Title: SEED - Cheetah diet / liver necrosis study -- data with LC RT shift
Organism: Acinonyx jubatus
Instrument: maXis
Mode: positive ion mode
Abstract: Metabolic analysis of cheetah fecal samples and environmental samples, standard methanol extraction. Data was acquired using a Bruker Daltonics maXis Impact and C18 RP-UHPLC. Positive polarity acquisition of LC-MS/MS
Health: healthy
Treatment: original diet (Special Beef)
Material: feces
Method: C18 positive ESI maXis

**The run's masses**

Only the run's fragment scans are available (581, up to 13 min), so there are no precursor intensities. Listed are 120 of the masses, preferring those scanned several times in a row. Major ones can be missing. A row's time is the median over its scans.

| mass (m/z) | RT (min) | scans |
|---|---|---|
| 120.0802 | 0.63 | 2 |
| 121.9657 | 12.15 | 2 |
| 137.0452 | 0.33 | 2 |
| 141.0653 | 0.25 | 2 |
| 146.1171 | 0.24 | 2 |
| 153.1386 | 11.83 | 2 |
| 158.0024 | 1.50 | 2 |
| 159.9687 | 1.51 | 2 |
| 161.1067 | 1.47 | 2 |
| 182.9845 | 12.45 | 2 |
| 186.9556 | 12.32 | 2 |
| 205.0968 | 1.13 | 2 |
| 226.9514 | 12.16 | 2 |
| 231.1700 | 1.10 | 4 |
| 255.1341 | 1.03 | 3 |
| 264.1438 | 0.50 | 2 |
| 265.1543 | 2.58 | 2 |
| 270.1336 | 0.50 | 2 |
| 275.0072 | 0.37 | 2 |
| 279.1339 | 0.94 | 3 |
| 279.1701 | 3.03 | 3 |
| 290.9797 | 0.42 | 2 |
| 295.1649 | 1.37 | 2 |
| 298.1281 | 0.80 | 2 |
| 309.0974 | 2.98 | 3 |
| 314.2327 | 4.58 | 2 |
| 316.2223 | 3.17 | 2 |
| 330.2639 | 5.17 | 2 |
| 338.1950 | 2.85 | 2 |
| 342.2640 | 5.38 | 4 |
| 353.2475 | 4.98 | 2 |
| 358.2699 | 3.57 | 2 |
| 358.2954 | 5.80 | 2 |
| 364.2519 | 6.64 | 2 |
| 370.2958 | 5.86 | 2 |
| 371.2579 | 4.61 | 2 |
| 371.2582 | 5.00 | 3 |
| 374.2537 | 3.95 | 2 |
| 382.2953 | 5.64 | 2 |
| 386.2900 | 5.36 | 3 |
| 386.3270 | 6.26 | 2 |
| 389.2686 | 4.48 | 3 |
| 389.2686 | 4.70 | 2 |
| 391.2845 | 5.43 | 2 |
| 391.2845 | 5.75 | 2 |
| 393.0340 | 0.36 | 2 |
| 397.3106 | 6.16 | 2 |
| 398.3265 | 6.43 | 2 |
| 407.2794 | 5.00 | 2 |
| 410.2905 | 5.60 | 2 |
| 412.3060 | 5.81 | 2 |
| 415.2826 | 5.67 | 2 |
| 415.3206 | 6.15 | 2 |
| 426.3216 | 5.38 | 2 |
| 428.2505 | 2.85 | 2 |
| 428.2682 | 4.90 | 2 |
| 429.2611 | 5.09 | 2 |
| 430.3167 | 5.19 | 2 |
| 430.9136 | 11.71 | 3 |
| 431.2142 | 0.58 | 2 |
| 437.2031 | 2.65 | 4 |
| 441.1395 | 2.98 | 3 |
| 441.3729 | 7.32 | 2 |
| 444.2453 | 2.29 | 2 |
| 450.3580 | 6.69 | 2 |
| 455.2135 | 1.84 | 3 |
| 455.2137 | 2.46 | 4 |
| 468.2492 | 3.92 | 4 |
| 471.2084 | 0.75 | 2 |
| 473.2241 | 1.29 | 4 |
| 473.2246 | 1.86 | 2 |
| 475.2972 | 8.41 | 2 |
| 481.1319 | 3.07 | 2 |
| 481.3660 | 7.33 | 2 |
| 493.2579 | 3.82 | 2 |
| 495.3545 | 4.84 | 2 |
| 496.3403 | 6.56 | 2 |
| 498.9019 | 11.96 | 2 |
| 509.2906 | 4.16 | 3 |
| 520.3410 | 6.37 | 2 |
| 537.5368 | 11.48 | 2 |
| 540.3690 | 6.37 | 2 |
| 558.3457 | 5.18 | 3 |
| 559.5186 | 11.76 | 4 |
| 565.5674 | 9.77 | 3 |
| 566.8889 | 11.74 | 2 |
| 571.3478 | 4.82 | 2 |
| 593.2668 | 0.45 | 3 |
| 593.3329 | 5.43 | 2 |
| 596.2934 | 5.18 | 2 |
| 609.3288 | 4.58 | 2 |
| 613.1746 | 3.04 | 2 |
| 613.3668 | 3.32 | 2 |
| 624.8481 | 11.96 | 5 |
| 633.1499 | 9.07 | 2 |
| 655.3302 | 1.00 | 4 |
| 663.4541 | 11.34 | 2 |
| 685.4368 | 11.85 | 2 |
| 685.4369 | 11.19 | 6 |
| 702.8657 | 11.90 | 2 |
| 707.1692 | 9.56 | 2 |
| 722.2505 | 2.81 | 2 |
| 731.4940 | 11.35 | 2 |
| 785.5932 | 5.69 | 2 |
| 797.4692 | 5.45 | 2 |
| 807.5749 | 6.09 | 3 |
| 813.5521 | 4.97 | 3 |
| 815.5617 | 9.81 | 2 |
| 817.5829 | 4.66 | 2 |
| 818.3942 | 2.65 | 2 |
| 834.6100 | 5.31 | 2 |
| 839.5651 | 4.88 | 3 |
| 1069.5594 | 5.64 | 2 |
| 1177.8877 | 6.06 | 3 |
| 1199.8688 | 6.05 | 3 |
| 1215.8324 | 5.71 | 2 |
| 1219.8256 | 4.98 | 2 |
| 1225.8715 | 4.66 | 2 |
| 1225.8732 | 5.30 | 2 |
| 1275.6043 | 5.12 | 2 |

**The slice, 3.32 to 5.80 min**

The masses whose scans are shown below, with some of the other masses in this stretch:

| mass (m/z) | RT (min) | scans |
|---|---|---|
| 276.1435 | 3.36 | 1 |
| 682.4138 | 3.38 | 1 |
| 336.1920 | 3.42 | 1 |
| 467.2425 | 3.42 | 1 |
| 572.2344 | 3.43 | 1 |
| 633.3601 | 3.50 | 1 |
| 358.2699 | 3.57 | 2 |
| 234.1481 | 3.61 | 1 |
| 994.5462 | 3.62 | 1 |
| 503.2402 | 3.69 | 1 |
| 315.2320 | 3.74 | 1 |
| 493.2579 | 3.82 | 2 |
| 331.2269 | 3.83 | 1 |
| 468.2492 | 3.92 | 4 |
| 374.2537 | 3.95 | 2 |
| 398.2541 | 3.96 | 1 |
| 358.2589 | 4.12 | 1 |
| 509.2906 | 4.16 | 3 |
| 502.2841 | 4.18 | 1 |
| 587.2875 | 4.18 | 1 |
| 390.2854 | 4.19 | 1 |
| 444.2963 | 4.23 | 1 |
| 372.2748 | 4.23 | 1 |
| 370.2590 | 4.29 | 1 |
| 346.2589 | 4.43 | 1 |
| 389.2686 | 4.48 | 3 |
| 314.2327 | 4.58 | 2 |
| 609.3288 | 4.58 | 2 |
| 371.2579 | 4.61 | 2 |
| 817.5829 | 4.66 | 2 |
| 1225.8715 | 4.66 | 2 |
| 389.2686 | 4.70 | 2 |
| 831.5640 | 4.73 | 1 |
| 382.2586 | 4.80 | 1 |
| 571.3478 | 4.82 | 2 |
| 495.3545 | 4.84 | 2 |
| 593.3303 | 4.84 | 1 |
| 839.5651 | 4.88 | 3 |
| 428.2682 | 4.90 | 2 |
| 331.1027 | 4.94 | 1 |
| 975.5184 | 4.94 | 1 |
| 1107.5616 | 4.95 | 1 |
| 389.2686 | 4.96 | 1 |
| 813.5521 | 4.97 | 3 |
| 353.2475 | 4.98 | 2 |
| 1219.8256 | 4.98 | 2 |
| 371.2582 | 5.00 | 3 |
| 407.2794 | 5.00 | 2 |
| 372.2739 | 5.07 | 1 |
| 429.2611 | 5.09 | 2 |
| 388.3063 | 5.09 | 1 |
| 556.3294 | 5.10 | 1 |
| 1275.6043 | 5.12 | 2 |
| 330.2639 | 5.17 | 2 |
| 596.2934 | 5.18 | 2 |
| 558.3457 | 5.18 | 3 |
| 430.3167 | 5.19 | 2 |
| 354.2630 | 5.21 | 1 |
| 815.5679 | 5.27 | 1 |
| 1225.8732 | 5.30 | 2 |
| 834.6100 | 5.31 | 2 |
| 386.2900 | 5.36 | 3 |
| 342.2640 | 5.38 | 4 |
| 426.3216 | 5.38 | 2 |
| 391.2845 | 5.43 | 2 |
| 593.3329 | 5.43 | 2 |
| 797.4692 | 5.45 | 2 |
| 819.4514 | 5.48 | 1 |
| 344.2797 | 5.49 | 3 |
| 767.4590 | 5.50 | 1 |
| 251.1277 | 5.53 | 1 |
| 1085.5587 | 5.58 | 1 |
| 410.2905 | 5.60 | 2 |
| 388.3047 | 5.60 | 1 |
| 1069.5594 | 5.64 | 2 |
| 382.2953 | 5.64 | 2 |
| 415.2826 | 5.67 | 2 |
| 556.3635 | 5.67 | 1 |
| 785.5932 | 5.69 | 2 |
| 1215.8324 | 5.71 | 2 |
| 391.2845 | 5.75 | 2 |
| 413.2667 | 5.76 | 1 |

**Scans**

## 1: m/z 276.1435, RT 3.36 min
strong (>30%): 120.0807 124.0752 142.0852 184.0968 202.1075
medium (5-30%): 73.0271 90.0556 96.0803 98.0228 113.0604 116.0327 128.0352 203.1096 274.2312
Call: C12H22NO6+; most likely C12H21NO6 as [M+H]+. No structure assigned. Confidence 0.97.
Peak assignments:
  90.0556 C3H8NO2+
  96.0803 C6H10N+
  98.0228 C4H4NO2+
  113.0604 C6H9O2+
  120.0807 C8H10N+
  124.0752 C7H10NO+
  142.0852 C7H12NO2+
  184.0968 C9H14NO3+
  202.1075 C9H16NO4+
Candidates for C12H21NO6 [M+H]+, with the chance of each:
  CCC(=O)OCC(C)(C)C(O)C(=O)NCCC(=O)O (in silico) (0.20)
  CCC(=O)OC(=O)CCNC(=O)C(O)C(C)(C)CO (0.05)
  not listed (0.75)

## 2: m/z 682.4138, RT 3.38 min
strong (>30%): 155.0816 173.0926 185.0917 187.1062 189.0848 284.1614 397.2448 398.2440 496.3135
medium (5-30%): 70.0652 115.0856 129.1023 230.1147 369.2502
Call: C32H56N7O9+; most likely C32H55N7O9 as [M+H]+. No structure assigned. Confidence 0.93.
Peak assignments:
  70.0652 C4H8N+
  115.0856 C5H11N2O+
  129.1023 C6H13N2O+
  155.0816 C7H11N2O2+
  173.0926 C7H13N2O3+
  185.0917 C8H13N2O3+
  230.1147 C10H12N7+
  284.1614 C14H18N7+

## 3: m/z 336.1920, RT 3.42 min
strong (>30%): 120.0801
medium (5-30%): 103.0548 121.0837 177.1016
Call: C17H26N3O4+; most likely C17H25N3O4 as [M+H]+. No structure assigned. Confidence 0.94.
Peak assignments:
  103.0548 C8H7+
  120.0801 C8H10N+
  177.1016 C10H13N2O+
Candidates for C17H25N3O4 [M+H]+, with the chance of each:
  Gly-Phe-Leu, CC(C)CC(NC(=O)C(Cc1ccccc1)NC(=O)CN)C(=O)O (0.20)
  Gly-Phe-Ile, CCC(C)C(NC(=O)C(Cc1ccccc1)NC(=O)CN)C(=O)O (0.06)
  Phe-Gly-Leu, CC(C)CC(NC(=O)CNC(=O)C(N)Cc1ccccc1)C(=O)O (0.03)
  not listed (0.71)

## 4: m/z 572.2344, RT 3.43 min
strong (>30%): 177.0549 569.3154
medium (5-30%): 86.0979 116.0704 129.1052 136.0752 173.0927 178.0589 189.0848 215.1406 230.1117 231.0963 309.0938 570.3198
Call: Fragments with one fitting formula: 136.0752 C8H10NO+, 116.0704 C5H10NO2+. No confident formula. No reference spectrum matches.

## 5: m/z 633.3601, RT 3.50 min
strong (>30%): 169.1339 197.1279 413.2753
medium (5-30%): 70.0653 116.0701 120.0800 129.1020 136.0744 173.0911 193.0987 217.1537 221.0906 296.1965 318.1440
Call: C31H49N6O8+; most likely C31H48N6O8 as [M+H]+. No structure assigned. Confidence 0.94. Class: Polypeptides.
Peak assignments:
  70.0653 C4H8N+
  116.0701 C5H10NO2+
  120.0800 C8H10N+
  129.1020 C6H13N2O+
  169.1339 C9H17N2O+
  173.0911 C7H13N2O3+
  197.1279 C10H17N2O2+
  217.1537 C10H21N2O3+
  221.0906 C11H13N2O3+
  296.1965 C15H26N3O3+
  318.1440 C16H20N3O4+
  413.2753 C20H37N4O5+
Candidates for C31H48N6O8 [M+H]+, with the chance of each:
  CC(C)C(NC(=O)C(NC(=O)C(NC(=O)C1CCCN1C(=O)C(Cc1ccc(O)cc1)NC(=O)CN)C(C)C)C(C)C)C(=O)O (in silico) (0.19)
  not listed (0.81)

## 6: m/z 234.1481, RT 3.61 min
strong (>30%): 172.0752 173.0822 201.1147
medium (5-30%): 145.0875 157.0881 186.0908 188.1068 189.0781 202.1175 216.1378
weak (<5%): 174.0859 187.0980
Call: Ion formula C14H20NO2+; adduct and structure open. Confidence 1.00. Class: Indoles and derivatives.
Peak assignments:
  145.0875 C10H11N+•
  172.0752 C11H10NO+
  173.0822 C11H11NO+•
  186.0908 C12H12NO+
  188.1068 C12H14NO+
  201.1147 C13H15NO+•
  216.1378 C14H18NO+

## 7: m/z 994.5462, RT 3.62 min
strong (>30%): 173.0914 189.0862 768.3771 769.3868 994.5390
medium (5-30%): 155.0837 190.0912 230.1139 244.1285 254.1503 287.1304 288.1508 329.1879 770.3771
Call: Fragments with one fitting formula: 173.0914 C7H13N2O3+. No confident formula. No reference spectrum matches.

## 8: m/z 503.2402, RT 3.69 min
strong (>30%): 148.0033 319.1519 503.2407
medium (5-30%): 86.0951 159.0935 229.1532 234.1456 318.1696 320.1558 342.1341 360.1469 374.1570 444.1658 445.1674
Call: C21H40N2NaO8S+; most likely C21H40N2O8S as [M+Na]+. No structure assigned. Confidence 0.91. Class: Fatty Acyls.
Peak assignments:
  229.1532 C11H21N2O3+
  234.1456 C12H21NNaO2+
  342.1341 C14H25NNaO5S+
  360.1469 C16H26NO6S+
  444.1658 C18H31NNaO8S+
  503.2407 C21H40N2NaO8S+ (precursor)
Candidates for C21H40N2O8S [M+Na]+, with the chance of each:
  C[N+](C)(C)CC(CC(=O)[O-])OC(=O)CCCCCCCCCCC(=O)NCCS(=O)(=O)O (in silico) (0.22)
  not listed (0.78)

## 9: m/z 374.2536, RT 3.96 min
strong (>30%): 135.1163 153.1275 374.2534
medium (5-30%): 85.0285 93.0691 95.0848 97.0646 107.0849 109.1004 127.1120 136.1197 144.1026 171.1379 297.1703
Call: Ion formula C19H36NO6+; adduct and structure open. Confidence 0.99.
Peak assignments:
  85.0285 C4H5O2+
  93.0691 C7H9+
  95.0848 C7H11+
  97.0646 C6H9O+
  107.0849 C8H11+
  109.1004 C8H13+
  127.1120 C8H15O+
  135.1163 C10H15+
  153.1275 C10H17O+
  171.1379 C10H19O2+
  297.1703 C16H25O5+
  374.2534 C19H36NO6+ (precursor)

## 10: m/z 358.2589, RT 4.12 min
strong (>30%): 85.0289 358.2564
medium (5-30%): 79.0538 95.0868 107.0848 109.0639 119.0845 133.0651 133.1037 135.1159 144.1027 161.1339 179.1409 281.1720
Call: acylcarnitine; CAR 12:1;O; C19H35NO5; [M+H]+.
Peak assignments:
  79.0538 C6H7+
  85.0289 C4H5O2+
  107.0848 C8H11+
  109.0639 C7H9O+
  119.0845 C9H11+
  133.0651 C9H9O+
  135.1159 C10H15+
  358.2564 C19H36NO5+ (precursor)

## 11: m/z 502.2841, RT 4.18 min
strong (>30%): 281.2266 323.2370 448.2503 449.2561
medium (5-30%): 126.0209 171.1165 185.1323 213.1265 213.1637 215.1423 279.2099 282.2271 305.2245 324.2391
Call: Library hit: C12(C)C(O)CC3C(C(O)CC4CC(O)CCC43C)C1CCC2C(C)CC(=O)NCCS(=O)(=O)O; C25H43NO7S; [M+H]+. No standard was run, so an isomer is possible.
Peak assignments:
  126.0209 C2H8NO3S+
  171.1165 C13H15+
  185.1323 C14H17+
  213.1265 C15H17O+
  213.1637 C16H21+
  215.1423 C15H19O+
  305.2245 C23H29+
  323.2370 C23H31O+
  448.2503 C25H38NO4S+

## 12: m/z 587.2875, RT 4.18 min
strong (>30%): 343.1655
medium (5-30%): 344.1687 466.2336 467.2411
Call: C33H39N4O6+; most likely C33H38N4O6 as [M+H]+. No structure assigned. Confidence 0.98. Class: Tetrapyrroles and derivatives.
Peak assignments:
  343.1655 C19H23N2O4+
  466.2336 C26H32N3O5+
Candidates for C33H38N4O6 [M+H]+, with the chance of each:
  C=CC1=C(C)C(Cc2[nH]c(C=C3N=C(CC4NC(=O)C(C)=C4C=C)C(C)=C3CCC(=O)O)c(CCC(=O)O)c2C)NC1=O (in silico) (0.13)
  not listed (0.87)

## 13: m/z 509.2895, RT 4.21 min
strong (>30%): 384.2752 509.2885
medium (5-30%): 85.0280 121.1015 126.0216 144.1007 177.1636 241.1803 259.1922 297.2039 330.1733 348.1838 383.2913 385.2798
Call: C23H45N2O8S+; most likely C23H44N2O8S as [M+H]+. No structure assigned. Confidence 0.94. Class: Fatty Acyls.
Peak assignments:
  85.0280 C4H5O2+
  121.1015 C9H13+
  126.0216 C2H8NO3S+
  144.1007 C7H14NO2+
  177.1636 C13H21+
  241.1803 C14H25O3+
  259.1922 C17H25NO+•
  297.2039 C17H29O4+
  330.1733 C16H28NO4S+
  348.1838 C16H30NO5S+
  384.2752 C21H38NO5+
  509.2885 C23H45N2O8S+ (precursor)
Candidates for C23H44N2O8S [M+H]+, with the chance of each:
  C[N+](C)(C)CC(CC(=O)[O-])OC(=O)CCCCCCCCCCCCC(=O)NCCS(=O)(=O)O (in silico) (0.22)
  not listed (0.78)

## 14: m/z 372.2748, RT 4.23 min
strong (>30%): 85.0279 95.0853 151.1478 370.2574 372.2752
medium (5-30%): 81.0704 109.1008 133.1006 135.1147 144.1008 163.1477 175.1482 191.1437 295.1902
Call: Fragments are those of a acylcarnitine. Mass fits CAR 13:1;O, C20H37NO5, as [M+H]+. Only the carbons, unsaturation and extra oxygens of the chain are known.
Peak assignments:
  81.0704 C6H9+
  85.0279 C4H5O2+
  95.0853 C7H11+
  109.1008 C8H13+
  133.1006 C10H13+
  144.1008 C7H14NO2+
  151.1478 C11H19+
  163.1477 C12H19+
  175.1482 C13H19+
  295.1902 C17H27O4+
  372.2752 C20H38NO5+ (precursor)

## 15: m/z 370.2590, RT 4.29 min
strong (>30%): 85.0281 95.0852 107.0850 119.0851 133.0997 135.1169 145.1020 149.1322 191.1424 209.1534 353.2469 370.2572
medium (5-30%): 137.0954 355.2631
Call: Ion formula C20H36NO5+; adduct and structure open. Confidence 1.00.
Peak assignments:
  85.0281 C4H5O2+
  95.0852 C7H11+
  107.0850 C8H11+
  119.0851 C9H11+
  135.1169 C10H15+
  137.0954 C9H13O+
  149.1322 C11H17+
  191.1424 C13H19O+
  209.1534 C13H21O2+
  370.2572 C20H36NO5+ (precursor)

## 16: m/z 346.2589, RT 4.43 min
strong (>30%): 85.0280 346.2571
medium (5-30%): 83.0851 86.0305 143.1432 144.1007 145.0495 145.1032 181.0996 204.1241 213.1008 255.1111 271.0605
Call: CAR 11:0;O, C18H35NO5, [M+H]+; acylcarnitine by its class-specific fragments.
Peak assignments:
  83.0851 C6H11+
  85.0280 C4H5O2+
  143.1432 C9H19O+
  144.1007 C7H14NO2+
  145.0495 C6H9O4+
  346.2571 C18H36NO5+ (precursor)

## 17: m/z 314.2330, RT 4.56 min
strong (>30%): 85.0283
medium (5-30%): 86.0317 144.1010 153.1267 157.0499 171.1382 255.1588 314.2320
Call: Fragments are those of a acylcarnitine. Mass fits CAR 10:1, C17H31NO4, as [M+H]+. The chain is known only by its carbons and double bonds.
Peak assignments:
  85.0283 C4H5O2+
  144.1010 C7H14NO2+
  153.1267 C10H17O+
  157.0499 C7H9O4+
  171.1382 C10H19O2+
  255.1588 C14H23O4+
  314.2320 C17H32NO4+ (precursor)

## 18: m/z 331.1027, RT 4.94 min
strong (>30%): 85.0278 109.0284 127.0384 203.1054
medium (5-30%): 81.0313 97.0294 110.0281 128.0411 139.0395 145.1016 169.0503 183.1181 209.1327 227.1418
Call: Losses from the precursor: C6H10O5 to 169.0503. Fragments with one fitting formula: 127.0384 C6H7O3+, 109.0284 C6H5O2+, 85.0278 C4H5O2+. No confident formula. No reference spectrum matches.

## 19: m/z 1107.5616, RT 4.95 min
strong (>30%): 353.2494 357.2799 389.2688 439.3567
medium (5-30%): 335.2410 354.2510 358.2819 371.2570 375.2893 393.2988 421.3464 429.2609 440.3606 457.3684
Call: Ion formula C53H87O24+; adduct and structure open. This scan alone may not settle the call. Confidence 0.97.
Peak assignments:
  335.2410 C17H35O6+
  371.2570 C24H35O3+
  375.2893 C24H39O3+
  389.2688 C24H37O4+
  393.2988 C24H41O4+
  421.3464 C30H45O+
  429.2609 C26H37O5+
  439.3567 C30H47O2+
  457.3684 C30H49O3+

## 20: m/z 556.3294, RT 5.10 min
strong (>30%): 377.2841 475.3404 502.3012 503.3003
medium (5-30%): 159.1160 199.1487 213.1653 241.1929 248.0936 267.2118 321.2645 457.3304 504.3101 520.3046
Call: Ion formula C29H50NO7S+; adduct and structure open. Confidence 0.99.
Peak assignments:
  159.1160 C12H15+
  248.0936 C10H18NO4S+
  321.2645 C20H35NO2+•
  377.2841 C27H37O+
  457.3304 C29H45O4+
  475.3404 C29H47O5+
  503.3003 C26H47O7S+

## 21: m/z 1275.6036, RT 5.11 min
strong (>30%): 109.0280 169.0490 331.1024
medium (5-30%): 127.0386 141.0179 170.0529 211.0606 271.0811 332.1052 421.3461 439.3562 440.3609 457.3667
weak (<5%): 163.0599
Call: [M+H]+ of C61H94O28; probably Soyasaponin Af, CC(=O)OCC1OC(OC2C(O)COC(OC3C(O)C(C)(C)CC4C5=CCC6C7(C)CCC(OC8OC(C(=O)O)C(O)C(O)C8OC8OC(CO)C(O)C(O)C8O)C(C)(CO)C7CCC6(C)C5(C)CCC43C)C2O)C(OC(C)=O)C(OC(C)=O)C1OC(C)=O or a near isomer. Confidence 0.78. Class: Organooxygen compounds.
Peak assignments:
  109.0280 C6H5O2+
  127.0386 C6H7O3+
  141.0179 C6H5O4+
  163.0599 C6H11O5+
  169.0490 C8H9O4+
  271.0811 C12H15O7+
  331.1024 C14H19O9+
  421.3461 C30H45O+
  439.3562 C30H47O2+
  457.3667 C30H49O3+

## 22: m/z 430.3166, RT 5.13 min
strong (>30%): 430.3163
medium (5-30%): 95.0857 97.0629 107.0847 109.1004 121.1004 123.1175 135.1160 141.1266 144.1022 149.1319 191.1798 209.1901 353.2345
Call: C23H44NO6+; most likely C23H43NO6 as [M+H]+. No structure assigned. Confidence 0.71.
Peak assignments:
  95.0857 C7H11+
  107.0847 C8H11+
  109.1004 C8H13+
  121.1004 C9H13+
  135.1160 C10H15+
  141.1266 C9H17O+
  144.1022 C7H14NO2+
  149.1319 C11H17+
  191.1798 C14H23+
  209.1901 C14H25O+
  430.3163 C23H44NO6+ (precursor)

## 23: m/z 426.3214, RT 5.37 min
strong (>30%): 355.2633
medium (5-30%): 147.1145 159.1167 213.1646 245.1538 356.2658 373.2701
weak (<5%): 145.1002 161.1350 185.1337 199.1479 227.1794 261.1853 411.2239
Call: [M+NH4]+ of C24H40O5; probably cholic acid, CC(CCC(=O)O)C1CCC2C3C(O)CC4CC(O)CCC4(C)C3CC(O)C12C or a near isomer. Confidence 0.80. Class: Steroids and steroid derivatives. This scan alone may not settle the call.
Peak assignments:
  145.1002 C11H13+
  159.1167 C12H15+
  199.1479 C15H19+
  227.1794 C17H23+
  355.2633 C24H35O2+
Candidates for C24H40O5 [M+NH4]+, with the chance of each:
  cholic acid, CC(CCC(=O)O)C1CCC2C3C(O)CC4CC(O)CCC4(C)C3CC(O)C12C (0.11)
  avicholic acid, CC(CCC(=O)O)C1C(O)CC2C3C(O)CC4CC(O)CCC4(C)C3CCC21C (0.06)
  1,3,12-Trihydroxycholan-24-oic acid, CC(CCC(=O)O)C1CCC2C3CCC4CC(O)CC(O)C4(C)C3CC(O)C12C (0.03)
  1beta,3alpha,7alpha-Trihydroxy-5beta-cholan-24-oic Acid, CC(CCC(=O)O)C1CCC2C3C(O)CC4CC(O)CC(O)C4(C)C3CCC12C (0.03)
  3a,7a,14a-(OH)3-5b-cholanic acid, CC(CCC(=O)O)C1CCC2(O)C3C(O)CC4CC(O)CCC4(C)C3CCC12C (0.03)
  not listed (0.74)

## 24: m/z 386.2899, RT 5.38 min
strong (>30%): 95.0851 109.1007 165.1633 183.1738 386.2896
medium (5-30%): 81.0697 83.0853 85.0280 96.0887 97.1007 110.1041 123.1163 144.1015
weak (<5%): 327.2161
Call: C21H40NO5+; most likely C21H39NO5 as [M+H]+. No structure assigned. Confidence 0.85.
Peak assignments:
  81.0697 C6H9+
  83.0853 C6H11+
  85.0280 C4H5O2+
  95.0851 C7H11+
  97.1007 C7H13+
  109.1007 C8H13+
  123.1163 C9H15+
  144.1015 C7H14NO2+
  165.1633 C12H21+
  183.1738 C12H23O+
  327.2161 C18H31O5+
  386.2896 C21H40NO5+ (precursor)

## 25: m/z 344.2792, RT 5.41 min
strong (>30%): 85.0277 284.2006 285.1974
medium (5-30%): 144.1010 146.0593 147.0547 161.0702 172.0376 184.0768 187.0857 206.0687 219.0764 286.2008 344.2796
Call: Tentative composition C19H38NO4+.

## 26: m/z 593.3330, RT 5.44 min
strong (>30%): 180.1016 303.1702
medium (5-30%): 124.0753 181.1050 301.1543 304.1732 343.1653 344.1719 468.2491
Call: Tentatively Urobilinogen, CCC1=C(C)C(Cc2[nH]c(Cc3[nH]c(CC4NC(=O)C(C)=C4CC)c(C)c3CCC(=O)O)c(CCC(=O)O)c2C)NC1=O (C33H44N4O6, [M+H]+). Confidence 0.65.
Peak assignments:
  124.0753 C7H10NO+
  180.1016 C10H14NO2+
  301.1543 C17H21N2O3+
  303.1702 C17H23N2O3+
  343.1653 C19H23N2O4+
  344.1719 C19H24N2O4+•
  468.2491 C26H34N3O5+
Candidates for C33H44N4O6 [M+H]+, with the chance of each:
  Urobilinogen, CCC1=C(C)C(Cc2[nH]c(Cc3[nH]c(CC4NC(=O)C(C)=C4CC)c(C)c3CCC(=O)O)c(CCC(=O)O)c2C)NC1=O (0.65)
  CCC1=C(C)C(Cc2[nH]c(Cc3[nH]c(CC4NC(=O)C(CC)=C4C)c(C)c3CCC(=O)O)c(CCC(=O)O)c2C)NC1=O (0.06)
  not listed (0.29)

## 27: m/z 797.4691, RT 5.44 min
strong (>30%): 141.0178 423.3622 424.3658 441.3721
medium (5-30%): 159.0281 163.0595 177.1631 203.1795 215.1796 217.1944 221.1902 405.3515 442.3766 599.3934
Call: Tentatively Soyasaponin III, CC1(C)CC(O)C2(C)CCC3(C)C(=CCC4C5(C)CCC(OC6OC(C(=O)O)C(O)C(O)C6OC6OC(CO)C(O)C(O)C6O)C(C)(CO)C5CCC43C)C2C1 or a related isomer (C42H68O14, [M+H]+). Confidence 0.69.
Peak assignments:
  141.0178 C6H5O4+
  159.0281 C6H7O5+
  163.0595 C6H11O5+
  177.1631 C13H21+
  203.1795 C15H23+
  215.1796 C16H23+
  217.1944 C16H25+
  221.1902 C15H25O+
  405.3515 C30H45+
  423.3622 C30H47O+
  441.3721 C30H49O2+
  599.3934 C36H55O7+

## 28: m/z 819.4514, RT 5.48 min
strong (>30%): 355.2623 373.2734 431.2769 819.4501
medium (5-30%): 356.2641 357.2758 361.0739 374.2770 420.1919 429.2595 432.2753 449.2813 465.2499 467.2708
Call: Appears at about the same time as scan 27, and the two masses fit one molecule, C42H68O14, as [M+H]+ there and [M+Na]+ here. The ion is then C42H68NaO14+.
Peak assignments:
  355.2623 C24H35O2+
  357.2758 C22H38NaO2+
  373.2734 C24H37O3+
  429.2595 C24H38NaO5+
  819.4501 C42H68NaO14+ (precursor)
Candidates for C42H68O14 [M+Na]+, with the chance of each:
  Soyasaponin III, CC1(C)CC(O)C2(C)CCC3(C)C(=CCC4C5(C)CCC(OC6OC(C(=O)O)C(O)C(O)C6OC6OC(CO)C(O)C(O)C6O)C(C)(CO)C5CCC43C)C2C1 (0.44)
  CC1(C)CC2C3=CCC4C5(C)CCC(OC6OC(C(=O)O)C(O)C(O)C6OC6OC(CO)C(O)C(O)C6O)C(C)(CO)C5CCC4(C)C3(C)CCC2(C)CC1O (0.03)
  CC1(C)CCC2(C(=O)O)CCC3(C)C(CCC4C5(C)CCCC(C)(OC6OC(C(=O)O)C(O)C(O)C6OC6OC(CO)C(O)C(O)C6O)C5CCC43C)C2(C)C1 (0.03)
  not listed (0.50)

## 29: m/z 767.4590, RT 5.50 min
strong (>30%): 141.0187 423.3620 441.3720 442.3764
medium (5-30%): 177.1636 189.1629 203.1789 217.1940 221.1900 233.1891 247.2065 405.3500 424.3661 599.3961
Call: [M+H]+ of C41H66O13; probably Soyasaponin IV, CC1(C)CC(O)C2(C)CCC3(C)C(=CCC4C5(C)CCC(OC6OC(C(=O)O)C(O)C(O)C6OC6OCC(O)C(O)C6O)C(C)(CO)C5CCC43C)C2C1 or a near isomer. Confidence 0.85.
Peak assignments:
  141.0187 C6H5O4+
  177.1636 C13H21+
  189.1629 C14H21+
  203.1789 C15H23+
  217.1940 C16H25+
  221.1900 C15H25O+
  233.1891 C16H25O+
  405.3500 C30H45+
  423.3620 C30H47O+
  441.3720 C30H49O2+
  599.3961 C29H59O12+
Candidates for C41H66O13 [M+H]+, with the chance of each:
  Soyasaponin IV, CC1(C)CC(O)C2(C)CCC3(C)C(=CCC4C5(C)CCC(OC6OC(C(=O)O)C(O)C(O)C6OC6OCC(O)C(O)C6O)C(C)(CO)C5CCC43C)C2C1 (0.31)
  CC1(C)CC(O)C2(C)CCC3(C)C(=CCC4C5(C)CCC(OC6OC(C(=O)O)C(O)C(O)C6OC6OC(CO)C(O)C6O)C(C)(CO)C5CCC43C)C2C1 (0.05)
  not listed (0.64)

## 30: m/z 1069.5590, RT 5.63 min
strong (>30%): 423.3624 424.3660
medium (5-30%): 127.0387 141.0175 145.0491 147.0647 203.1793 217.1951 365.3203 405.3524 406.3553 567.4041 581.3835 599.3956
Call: [M+H]+ of C54H84O21; probably Soyasaponin bg, CC1=C(O)C(=O)CC(OC2CC(C)(C)CC3C4=CCC5C6(C)CCC(OC7OC(C(=O)O)C(O)C(O)C7OC7OC(CO)C(O)C(O)C7OC7OC(C)C(O)C(O)C7O)C(C)(CO)C6CCC5(C)C4(C)CCC23C)O1 or a near isomer. Confidence 0.72.
Peak assignments:
  127.0387 C6H7O3+
  141.0175 C6H5O4+
  145.0491 C6H9O4+
  147.0647 C6H11O4+
  203.1793 C15H23+
  217.1951 C16H25+
  365.3203 C27H41+
  405.3524 C30H45+
  423.3624 C30H47O+

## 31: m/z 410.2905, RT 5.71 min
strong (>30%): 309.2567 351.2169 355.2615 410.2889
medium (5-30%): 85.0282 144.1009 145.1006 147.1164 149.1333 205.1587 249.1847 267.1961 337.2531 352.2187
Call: Ion formula C23H40NO5+; adduct and structure open. Confidence 0.96.
Peak assignments:
  85.0282 C4H5O2+
  144.1009 C7H14NO2+
  145.1006 C11H13+
  147.1164 C11H15+
  205.1587 C14H21O+
  249.1847 C16H25O2+
  351.2169 C20H31O5+
  410.2889 C23H40NO5+ (precursor)
Candidates, with the chance of each:
  CCCCCc1oc(CCCCC(=O)OC(CC(=O)O)C[N+](C)(C)C)c(C)c1C as [M+H]+ (0.25)
  CCCCCCc1ccc(CCCCCC(=O)OC(CC(=O)[O-])C[N+](C)(C)C)o1 as [M+H]+ (0.08)
  CCCCCc1ccc(CCCCCCC(=O)OC(CC(=O)O)C[N+](C)(C)C)o1 as [M+H]+ (0.05)
  CCCc1oc(CCCCCCC(=O)OC(CC(=O)O)C[N+](C)(C)C)c(C)c1C as [M+H]+ (0.04)
  not listed (0.58)

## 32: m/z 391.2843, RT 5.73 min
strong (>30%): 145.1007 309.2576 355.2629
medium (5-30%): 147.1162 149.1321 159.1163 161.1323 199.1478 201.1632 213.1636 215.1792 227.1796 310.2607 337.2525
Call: [M+H]+, C24H38O4, CC(CCC(=O)O)C1CCC2C3CCC4CC(O)CCC4(C)C3CC(=O)C12C, 12-Ketolithocholic acid [level 2] No standard was run, so an isomer is possible.
Peak assignments:
  145.1007 C11H13+
  147.1162 C11H15+
  149.1321 C11H17+
  159.1163 C12H15+
  161.1323 C12H17+
  199.1478 C15H19+
  201.1632 C15H21+
  213.1636 C16H21+
  215.1792 C16H23+
  227.1796 C17H23+
  309.2576 C23H33+
  337.2525 C24H33O+
  355.2629 C24H35O2+

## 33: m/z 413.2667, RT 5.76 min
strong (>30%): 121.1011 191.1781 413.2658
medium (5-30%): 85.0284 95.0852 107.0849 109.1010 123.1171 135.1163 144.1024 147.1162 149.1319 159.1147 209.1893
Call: Elutes with scan 32, and the two masses fit one molecule, C24H38O4, as [M+H]+ there and [M+Na]+ here. Tentatively 12-Ketolithocholic acid, CC(CCC(=O)O)C1CCC2C3CCC4CC(O)CCC4(C)C3CC(=O)C12C or a related isomer (C24H38O4, [M+Na]+). Confidence 0.63.
Peak assignments:
  85.0284 C4H5O2+
  95.0852 C7H11+
  107.0849 C8H11+
  109.1010 C8H13+
  121.1011 C9H13+
  123.1171 C9H15+
  135.1163 C10H15+
  147.1162 C11H15+
  149.1319 C11H17+
  191.1781 C14H23+
  209.1893 C14H25O+
  413.2658 C24H38NaO4+ (precursor)
Candidates for C24H38O4 [M+Na]+, with the chance of each:
  12-Ketolithocholic acid, CC(CCC(=O)O)C1CCC2C3CCC4CC(O)CCC4(C)C3CC(=O)C12C (0.45)
  CC(CCC(=O)O)C1CCC2C3CC(=O)C4CC(O)CCC4(C)C3CCC12C (0.06)
  3a,7k-chenodeoxy-cholic-acid, CC(CCC(=O)O)C1CCC2C3C(=O)CC4CC(O)CCC4(C)C3CCC12C (0.05)
  7beta-Hydroxy-12-oxo-5beta-cholan-24-oic Acid, CC(CCC(=O)O)C1CCC2C3C(O)CC4CCCCC4(C)C3CC(=O)C12C (0.04)
  3beta-Hydroxy-11-oxo-5beta-cholan-24-oic Acid, CC(CCC(=O)O)C1CCC2C3CCC4CC(O)CCC4(C)C3C(=O)CC12C (0.04)
  not listed (0.36)

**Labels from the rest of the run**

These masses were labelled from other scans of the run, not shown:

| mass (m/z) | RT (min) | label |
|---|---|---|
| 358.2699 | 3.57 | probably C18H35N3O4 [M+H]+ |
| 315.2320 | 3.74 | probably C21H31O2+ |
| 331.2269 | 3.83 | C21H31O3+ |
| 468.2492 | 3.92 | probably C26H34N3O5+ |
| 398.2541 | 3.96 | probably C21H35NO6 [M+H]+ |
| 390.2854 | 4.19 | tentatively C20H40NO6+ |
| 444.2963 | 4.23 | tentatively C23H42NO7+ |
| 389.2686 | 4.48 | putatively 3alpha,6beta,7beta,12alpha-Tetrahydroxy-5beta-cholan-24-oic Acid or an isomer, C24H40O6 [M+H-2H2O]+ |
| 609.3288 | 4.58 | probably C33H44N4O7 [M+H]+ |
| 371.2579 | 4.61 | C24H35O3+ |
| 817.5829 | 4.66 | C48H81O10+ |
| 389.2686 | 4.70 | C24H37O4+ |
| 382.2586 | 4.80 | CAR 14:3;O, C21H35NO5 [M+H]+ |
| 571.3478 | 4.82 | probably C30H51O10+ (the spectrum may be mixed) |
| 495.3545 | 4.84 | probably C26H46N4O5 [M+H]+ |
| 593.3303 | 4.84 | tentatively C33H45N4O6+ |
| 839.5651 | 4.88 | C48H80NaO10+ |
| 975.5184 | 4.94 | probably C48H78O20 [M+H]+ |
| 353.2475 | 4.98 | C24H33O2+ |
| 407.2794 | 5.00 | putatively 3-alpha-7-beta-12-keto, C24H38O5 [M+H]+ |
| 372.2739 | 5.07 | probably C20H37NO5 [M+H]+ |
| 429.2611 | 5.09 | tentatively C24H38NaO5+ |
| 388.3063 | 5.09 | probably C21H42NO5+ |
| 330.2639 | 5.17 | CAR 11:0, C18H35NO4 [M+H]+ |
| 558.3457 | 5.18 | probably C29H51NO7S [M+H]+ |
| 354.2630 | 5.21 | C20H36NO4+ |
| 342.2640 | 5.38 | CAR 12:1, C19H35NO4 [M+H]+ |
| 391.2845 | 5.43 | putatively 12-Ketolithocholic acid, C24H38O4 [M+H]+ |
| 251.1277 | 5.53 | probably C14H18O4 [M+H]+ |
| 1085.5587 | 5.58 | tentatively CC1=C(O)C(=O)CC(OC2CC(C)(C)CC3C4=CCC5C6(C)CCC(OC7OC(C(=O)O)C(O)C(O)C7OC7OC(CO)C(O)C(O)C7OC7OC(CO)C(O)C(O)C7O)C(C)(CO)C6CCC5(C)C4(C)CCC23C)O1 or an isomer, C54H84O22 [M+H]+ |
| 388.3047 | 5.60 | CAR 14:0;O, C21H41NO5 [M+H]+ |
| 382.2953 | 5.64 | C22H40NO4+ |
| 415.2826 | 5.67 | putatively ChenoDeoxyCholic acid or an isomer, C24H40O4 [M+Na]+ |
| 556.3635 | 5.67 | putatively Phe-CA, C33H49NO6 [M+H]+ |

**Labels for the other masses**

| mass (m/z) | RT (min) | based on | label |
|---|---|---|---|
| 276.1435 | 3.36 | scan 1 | probably C12H21NO6 [M+H]+ |
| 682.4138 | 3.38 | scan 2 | probably C32H55N7O9 [M+H]+ |
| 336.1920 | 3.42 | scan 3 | probably C17H25N3O4 [M+H]+ |
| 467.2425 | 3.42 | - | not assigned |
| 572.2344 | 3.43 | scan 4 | not assigned |
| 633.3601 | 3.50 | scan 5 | probably C31H48N6O8 [M+H]+ |
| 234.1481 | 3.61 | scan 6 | C14H20NO2+ |
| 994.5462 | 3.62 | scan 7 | not assigned |
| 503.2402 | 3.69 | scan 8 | probably C21H40N2O8S [M+Na]+ |
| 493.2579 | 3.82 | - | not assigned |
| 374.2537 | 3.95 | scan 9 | C19H36NO6+ |
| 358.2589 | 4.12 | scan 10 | CAR 12:1;O, C19H35NO5 [M+H]+ |
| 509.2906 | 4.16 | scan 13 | probably C23H44N2O8S [M+H]+ |
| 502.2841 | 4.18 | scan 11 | putatively CC(CC(=O)NCCS(=O)(=O)O)C1CCC2C3C(O)CC4CC(O)CCC4(C)C3CC(O)C12C, C25H43NO7S [M+H]+ |
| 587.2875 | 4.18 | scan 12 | probably C33H38N4O6 [M+H]+ |
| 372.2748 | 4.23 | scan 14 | CAR 13:1;O, C20H37NO5 [M+H]+ |
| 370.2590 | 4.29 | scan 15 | C20H36NO5+ |
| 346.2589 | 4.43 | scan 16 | CAR 11:0;O, C18H35NO5 [M+H]+ |
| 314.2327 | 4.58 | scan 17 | CAR 10:1, C17H31NO4 [M+H]+ |
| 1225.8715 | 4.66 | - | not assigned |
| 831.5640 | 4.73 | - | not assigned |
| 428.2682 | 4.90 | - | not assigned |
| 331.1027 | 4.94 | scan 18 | not assigned |
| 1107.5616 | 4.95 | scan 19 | probably C53H87O24+ |
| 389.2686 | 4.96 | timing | probably [M+H-H2O]+ of the molecule that gives 407.2794 (putatively 3-alpha-7-beta-12-keto) |
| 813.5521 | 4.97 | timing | probably [2M+H]+ of the molecule that gives 407.2794 (putatively 3-alpha-7-beta-12-keto) |
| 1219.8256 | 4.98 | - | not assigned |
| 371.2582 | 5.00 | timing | probably [M+H-2H2O]+ of the molecule that gives 407.2794 (putatively 3-alpha-7-beta-12-keto) |
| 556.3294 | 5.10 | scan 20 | C29H50NO7S+ |
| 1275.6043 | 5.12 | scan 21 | likely Soyasaponin Af or an isomer, C61H94O28 [M+H]+ |
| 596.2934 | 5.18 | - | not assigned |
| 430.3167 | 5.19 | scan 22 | probably C23H43NO6 [M+H]+ |
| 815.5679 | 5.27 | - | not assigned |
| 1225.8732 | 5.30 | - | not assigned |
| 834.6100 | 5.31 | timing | probably [2M+NH4]+ of the molecule that gives 426.3216 (likely cholic acid or an isomer) |
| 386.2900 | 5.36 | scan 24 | probably C21H39NO5 [M+H]+ |
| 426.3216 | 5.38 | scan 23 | likely cholic acid or an isomer, C24H40O5 [M+NH4]+ |
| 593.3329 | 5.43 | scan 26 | tentatively Urobilinogen, C33H44N4O6 [M+H]+ |
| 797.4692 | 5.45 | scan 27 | tentatively Soyasaponin III or an isomer, C42H68O14 [M+H]+ |
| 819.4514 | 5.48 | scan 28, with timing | probably [M+Na]+ of the molecule that gives 797.4692 (tentatively Soyasaponin III or an isomer) |
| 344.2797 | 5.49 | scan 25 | tentatively C19H38NO4+ |
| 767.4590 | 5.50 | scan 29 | likely Soyasaponin IV or an isomer, C41H66O13 [M+H]+ |
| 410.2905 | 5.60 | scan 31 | C23H40NO5+ |
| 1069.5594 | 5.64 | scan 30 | likely Soyasaponin bg or an isomer, C54H84O21 [M+H]+ |
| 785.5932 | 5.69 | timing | probably [2M+H]+ of the molecule that gives 415.2826 (putatively ChenoDeoxyCholic acid or an isomer) |
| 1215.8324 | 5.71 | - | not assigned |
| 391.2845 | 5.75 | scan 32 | putatively 12-Ketolithocholic acid, C24H38O4 [M+H]+ |
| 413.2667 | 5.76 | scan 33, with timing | probably [M+Na]+ of the molecule that gives 391.2845 (putatively 12-Ketolithocholic acid) |

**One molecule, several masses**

- At 5.00 min, 4 masses probably come from one molecule, putatively 3-alpha-7-beta-12-keto (C24H38O5): 407.2794 [M+H]+, 389.2686 [M+H-H2O]+, 371.2582 [M+H-2H2O]+ and 813.5521 [2M+H]+.
- At 5.38 min, 2 masses probably come from one molecule, likely cholic acid or an isomer (C24H40O5): 426.3216 [M+NH4]+ and 834.6100 [2M+NH4]+.
- At 5.45 min, 2 masses probably come from one molecule, tentatively Soyasaponin III or an isomer (C42H68O14): 797.4692 [M+H]+ and 819.4514 [M+Na]+.
- At 5.67 min, 2 masses probably come from one molecule, putatively ChenoDeoxyCholic acid or an isomer (C24H40O4): 415.2826 [M+Na]+ and 785.5932 [2M+H]+.
- At 5.75 min, 2 masses probably come from one molecule, putatively 12-Ketolithocholic acid (C24H38O4): 391.2845 [M+H]+ and 413.2667 [M+Na]+.